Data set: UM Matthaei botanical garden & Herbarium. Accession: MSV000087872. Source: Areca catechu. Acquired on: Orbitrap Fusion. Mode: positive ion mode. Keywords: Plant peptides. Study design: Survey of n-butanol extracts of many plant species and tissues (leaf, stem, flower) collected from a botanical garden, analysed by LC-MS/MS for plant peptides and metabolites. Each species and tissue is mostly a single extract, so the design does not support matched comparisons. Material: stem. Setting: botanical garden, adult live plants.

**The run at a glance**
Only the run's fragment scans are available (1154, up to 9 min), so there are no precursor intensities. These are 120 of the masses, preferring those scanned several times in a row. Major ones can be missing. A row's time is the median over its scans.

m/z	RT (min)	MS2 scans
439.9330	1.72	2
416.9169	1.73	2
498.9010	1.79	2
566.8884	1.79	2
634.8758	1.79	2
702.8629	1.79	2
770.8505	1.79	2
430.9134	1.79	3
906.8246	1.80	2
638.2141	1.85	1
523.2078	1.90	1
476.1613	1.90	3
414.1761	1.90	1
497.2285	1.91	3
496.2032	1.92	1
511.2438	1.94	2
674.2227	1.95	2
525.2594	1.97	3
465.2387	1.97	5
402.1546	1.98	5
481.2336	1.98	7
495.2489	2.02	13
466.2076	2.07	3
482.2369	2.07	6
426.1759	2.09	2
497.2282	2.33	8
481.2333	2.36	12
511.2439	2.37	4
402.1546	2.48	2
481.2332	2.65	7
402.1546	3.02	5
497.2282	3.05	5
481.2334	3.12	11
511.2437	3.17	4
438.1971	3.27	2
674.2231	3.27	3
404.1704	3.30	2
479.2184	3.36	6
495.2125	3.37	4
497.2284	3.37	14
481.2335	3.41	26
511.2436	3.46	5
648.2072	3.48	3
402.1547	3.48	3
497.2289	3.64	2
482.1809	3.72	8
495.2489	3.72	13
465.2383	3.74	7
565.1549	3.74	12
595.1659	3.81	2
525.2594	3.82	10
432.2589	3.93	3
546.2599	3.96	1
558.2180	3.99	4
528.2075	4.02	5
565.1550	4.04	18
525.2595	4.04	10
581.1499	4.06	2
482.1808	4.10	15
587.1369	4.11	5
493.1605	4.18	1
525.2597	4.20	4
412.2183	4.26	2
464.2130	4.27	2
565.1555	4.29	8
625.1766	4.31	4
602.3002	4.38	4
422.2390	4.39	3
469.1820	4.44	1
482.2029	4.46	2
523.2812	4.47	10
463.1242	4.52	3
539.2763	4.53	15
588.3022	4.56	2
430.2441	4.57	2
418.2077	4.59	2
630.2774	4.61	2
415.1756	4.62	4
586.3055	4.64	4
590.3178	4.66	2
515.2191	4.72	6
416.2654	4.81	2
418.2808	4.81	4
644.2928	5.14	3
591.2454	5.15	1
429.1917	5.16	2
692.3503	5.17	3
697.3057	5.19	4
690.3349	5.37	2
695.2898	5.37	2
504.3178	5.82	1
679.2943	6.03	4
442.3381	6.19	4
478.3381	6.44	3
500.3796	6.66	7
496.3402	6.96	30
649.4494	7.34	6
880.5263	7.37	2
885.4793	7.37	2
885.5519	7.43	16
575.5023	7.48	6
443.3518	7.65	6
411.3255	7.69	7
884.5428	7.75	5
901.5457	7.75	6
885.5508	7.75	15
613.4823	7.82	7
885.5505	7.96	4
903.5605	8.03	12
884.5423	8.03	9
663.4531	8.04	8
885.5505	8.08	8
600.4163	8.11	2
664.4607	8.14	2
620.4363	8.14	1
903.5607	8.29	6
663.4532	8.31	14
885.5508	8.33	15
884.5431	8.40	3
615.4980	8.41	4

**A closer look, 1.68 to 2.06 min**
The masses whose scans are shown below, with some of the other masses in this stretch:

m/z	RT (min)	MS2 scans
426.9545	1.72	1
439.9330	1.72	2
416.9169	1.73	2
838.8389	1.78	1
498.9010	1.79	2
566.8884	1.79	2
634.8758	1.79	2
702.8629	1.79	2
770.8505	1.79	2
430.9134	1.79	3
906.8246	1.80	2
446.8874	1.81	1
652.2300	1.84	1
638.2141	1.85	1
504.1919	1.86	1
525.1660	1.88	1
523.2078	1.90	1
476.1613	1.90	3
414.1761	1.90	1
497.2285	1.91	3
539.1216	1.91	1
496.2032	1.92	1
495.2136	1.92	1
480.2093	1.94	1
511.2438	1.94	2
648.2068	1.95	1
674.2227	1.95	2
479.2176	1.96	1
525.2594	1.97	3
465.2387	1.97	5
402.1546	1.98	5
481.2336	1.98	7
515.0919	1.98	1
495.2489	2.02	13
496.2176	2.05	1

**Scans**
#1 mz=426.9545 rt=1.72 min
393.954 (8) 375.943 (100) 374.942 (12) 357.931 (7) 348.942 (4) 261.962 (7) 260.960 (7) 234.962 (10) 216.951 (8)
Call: Reads as inorganic or metal-containing ion.

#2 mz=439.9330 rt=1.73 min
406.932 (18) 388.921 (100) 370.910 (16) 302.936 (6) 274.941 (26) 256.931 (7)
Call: Reads as inorganic or metal-containing ion.

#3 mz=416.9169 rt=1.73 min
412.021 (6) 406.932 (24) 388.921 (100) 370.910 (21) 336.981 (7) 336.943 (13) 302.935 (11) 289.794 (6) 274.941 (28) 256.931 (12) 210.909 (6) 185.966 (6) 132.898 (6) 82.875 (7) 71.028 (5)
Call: Reads as inorganic or metal-containing ion.

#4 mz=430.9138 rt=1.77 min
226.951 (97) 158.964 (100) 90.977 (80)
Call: Reads as salt cluster ion.

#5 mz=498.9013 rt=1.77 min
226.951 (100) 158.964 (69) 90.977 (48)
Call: Reads as salt cluster ion.

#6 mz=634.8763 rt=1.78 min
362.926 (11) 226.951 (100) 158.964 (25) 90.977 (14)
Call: Reads as salt cluster ion.

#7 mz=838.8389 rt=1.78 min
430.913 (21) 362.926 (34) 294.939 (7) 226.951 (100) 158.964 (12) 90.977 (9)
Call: Reads as salt cluster ion. A better scan would help confirm this.

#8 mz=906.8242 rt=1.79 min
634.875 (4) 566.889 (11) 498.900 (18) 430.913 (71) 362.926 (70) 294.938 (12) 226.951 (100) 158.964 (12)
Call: Reads as salt cluster ion.

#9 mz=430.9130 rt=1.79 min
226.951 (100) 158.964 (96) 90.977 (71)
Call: Reads as salt cluster ion.

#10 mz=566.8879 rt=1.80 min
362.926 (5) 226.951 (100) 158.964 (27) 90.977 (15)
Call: Reads as salt cluster ion.

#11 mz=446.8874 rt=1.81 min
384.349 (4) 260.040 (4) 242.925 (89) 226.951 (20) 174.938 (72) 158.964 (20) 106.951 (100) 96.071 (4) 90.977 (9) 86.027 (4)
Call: Reads as inorganic or metal-containing ion.

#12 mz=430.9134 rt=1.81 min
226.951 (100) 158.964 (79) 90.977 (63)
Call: Reads as salt cluster ion.

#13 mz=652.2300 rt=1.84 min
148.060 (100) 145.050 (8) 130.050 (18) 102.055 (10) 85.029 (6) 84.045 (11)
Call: Formula candidates: C23H42NO20+, score 0.70. Under C23H42NO20+: fragment formulas: 148.060 C5H10NO4+, 145.050 C6H9O4+, 130.050 C5H8NO3+, 102.055 C4H8NO2+, 85.029 C4H5O2+, 84.045 C4H6NO+.

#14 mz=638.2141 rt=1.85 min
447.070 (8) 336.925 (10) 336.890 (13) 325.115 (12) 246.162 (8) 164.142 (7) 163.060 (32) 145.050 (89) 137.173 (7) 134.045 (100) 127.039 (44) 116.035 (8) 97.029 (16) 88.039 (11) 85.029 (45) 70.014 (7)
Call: Best ion formula, uncertain: C22H40NO20+.
Fragment ions: 85.029 C4H5O2+; 97.029 C5H5O2+; 127.039 C6H7O3+; 145.050 C6H9O4+; 163.060 C6H11O5+; 325.115 C15H19NO7+•

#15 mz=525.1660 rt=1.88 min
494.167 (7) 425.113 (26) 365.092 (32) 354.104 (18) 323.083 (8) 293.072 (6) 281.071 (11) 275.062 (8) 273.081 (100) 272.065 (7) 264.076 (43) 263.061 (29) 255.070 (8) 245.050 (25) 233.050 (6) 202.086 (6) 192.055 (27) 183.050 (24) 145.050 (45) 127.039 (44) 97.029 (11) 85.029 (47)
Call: Small ions: 127.039 C6H7O3+, 97.029 C5H5O2+, 85.029 C4H5O2+.

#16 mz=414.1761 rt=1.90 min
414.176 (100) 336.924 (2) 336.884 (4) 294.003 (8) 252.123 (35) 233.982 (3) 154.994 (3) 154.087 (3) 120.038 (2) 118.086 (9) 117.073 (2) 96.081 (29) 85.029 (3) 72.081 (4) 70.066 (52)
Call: Formula candidates: C19H28NO9+, score 0.80. Under C19H28NO9+: fragment formulas: 252.123 C13H18NO4+, 154.087 C8H12NO2+, 85.029 C4H5O2+. Losses from the precursor: C6H10O5 to 252.123.

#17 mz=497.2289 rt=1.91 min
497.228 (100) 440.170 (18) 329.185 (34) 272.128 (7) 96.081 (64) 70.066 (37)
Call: Formula candidates: C27H33N2O7+, score 0.53. If right, neutral C27H32N2O7, [M+H]+. Under C27H33N2O7+: peaks explained: 440.170 C24H26NO7+, 329.185 C19H25N2O3+, 272.128 C16H18NO3+, 96.081 C6H10N+, 70.066 C4H8N+.

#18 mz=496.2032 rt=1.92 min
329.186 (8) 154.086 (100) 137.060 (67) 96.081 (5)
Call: Ion formula C20H34NO13+; adduct and structure open. A better scan would help confirm this.
Fragment ions: 137.060 C8H9O2+; 154.086 C8H12NO2+

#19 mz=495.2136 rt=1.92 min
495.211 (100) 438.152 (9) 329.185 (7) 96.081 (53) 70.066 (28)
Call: Small ions: 96.081 C6H10N+, 70.066 C4H8N+.

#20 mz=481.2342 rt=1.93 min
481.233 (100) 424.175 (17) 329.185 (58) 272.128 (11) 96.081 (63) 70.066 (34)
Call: Likely formula C27H32N2O6 ([M+H]+, ion C27H33N2O6+).
Fragment ions: 70.066 C4H8N+; 96.081 C6H10N+; 272.128 C16H18NO3+; 329.185 C19H25N2O3+; 424.175 C24H26NO6+; 481.233 precursor

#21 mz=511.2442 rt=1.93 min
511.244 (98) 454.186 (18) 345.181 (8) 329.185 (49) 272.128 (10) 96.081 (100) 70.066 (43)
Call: Formula candidates: C28H35N2O7+, score 0.69. Under C28H35N2O7+: fragments: 454.186 C25H28NO7+, 345.181 C19H25N2O4+, 329.185 C19H25N2O3+, 272.128 C16H18NO3+, 96.081 C6H10N+, 70.066 C4H8N+.

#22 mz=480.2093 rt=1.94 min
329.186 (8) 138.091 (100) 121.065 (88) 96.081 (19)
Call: Best ion formula, uncertain: C20H34NO12+. A better scan would help confirm this.
Fragment ions: 121.065 C8H9O+

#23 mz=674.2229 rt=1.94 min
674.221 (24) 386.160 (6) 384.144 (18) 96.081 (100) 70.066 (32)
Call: Formula candidates: C36H36NO12+, score 0.54. Under C36H36NO12+: assigned product ions: 386.160 C21H24NO6+, 384.144 C21H22NO6+, 96.081 C6H10N+, 70.066 C4H8N+.

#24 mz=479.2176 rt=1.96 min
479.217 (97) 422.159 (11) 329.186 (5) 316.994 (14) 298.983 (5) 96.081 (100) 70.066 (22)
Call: Formula candidates: C27H31N2O6+, score 0.54. If right, neutral C27H30N2O6, [M+H]+. Under C27H31N2O6+: assigned ions: 422.159 C24H24NO6+, 329.186 C19H25N2O3+, 96.081 C6H10N+, 70.066 C4H8N+.

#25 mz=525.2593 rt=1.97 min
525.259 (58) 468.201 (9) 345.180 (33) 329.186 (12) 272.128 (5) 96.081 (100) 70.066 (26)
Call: Best ion formula, uncertain: C29H37N2O7+.
Fragment ions: 70.066 C4H8N+; 96.081 C6H10N+; 272.128 C16H18NO3+; 329.186 C19H25N2O3+; 345.180 C19H25N2O4+; 468.201 C26H30NO7+; 525.259 precursor

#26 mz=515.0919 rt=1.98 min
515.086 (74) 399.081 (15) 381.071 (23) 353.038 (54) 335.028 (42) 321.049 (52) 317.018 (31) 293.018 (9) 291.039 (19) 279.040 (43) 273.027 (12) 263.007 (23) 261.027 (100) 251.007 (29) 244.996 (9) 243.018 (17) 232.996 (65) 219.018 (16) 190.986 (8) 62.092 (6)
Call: Losses from the precursor: C6H10O5 to 353.038, C6H12O6 to 335.028.

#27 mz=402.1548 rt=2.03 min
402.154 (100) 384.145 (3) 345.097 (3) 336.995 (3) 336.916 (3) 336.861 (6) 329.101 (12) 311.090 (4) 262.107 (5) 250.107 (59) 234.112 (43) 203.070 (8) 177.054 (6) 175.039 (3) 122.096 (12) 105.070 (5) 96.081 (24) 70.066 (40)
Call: Best ion formula, uncertain: C21H24NO7+.
Fragment ions: 70.066 C4H8N+; 96.081 C6H10N+; 105.070 C8H9+; 122.096 C8H12N+; 175.039 C10H7O3+; 177.054 C10H9O3+; 203.070 C12H11O3+; 234.112 C13H16NO3+; 250.107 C13H16NO4+; 262.107 C14H16NO4+; 329.101 C18H17O6+; 345.097 C18H17O7+; 384.145 C21H22NO6+; 402.154 precursor

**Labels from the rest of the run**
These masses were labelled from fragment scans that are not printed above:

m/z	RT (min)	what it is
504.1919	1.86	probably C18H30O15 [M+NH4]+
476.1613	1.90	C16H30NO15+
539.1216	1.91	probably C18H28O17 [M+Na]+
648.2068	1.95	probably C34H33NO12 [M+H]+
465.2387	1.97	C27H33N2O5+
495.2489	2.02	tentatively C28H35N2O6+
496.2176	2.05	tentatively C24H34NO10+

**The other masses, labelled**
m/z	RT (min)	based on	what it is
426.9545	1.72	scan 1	probably an inorganic or metal-containing ion
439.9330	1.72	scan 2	probably an inorganic or metal-containing ion
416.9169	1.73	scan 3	probably an inorganic or metal-containing ion
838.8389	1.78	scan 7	probably a salt cluster ion
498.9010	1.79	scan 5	probably a salt cluster ion
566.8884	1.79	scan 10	probably a salt cluster ion
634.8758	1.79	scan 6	probably a salt cluster ion
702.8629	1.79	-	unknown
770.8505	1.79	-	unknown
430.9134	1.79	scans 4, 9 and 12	probably a salt cluster ion
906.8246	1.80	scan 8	probably a salt cluster ion
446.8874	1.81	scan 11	probably an inorganic or metal-containing ion
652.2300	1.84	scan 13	unknown
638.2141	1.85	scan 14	tentatively C22H40NO20+
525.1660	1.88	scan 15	unknown
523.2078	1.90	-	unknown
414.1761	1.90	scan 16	unknown
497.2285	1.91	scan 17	unknown
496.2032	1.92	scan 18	probably C20H34NO13+
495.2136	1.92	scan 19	unknown
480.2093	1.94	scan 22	tentatively C20H34NO12+
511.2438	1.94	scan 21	unknown
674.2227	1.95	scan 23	unknown
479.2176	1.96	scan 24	unknown
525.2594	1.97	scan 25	tentatively C29H37N2O7+
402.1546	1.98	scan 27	tentatively C21H24NO7+
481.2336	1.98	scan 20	probably C27H32N2O6 [M+H]+
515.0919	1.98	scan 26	unknown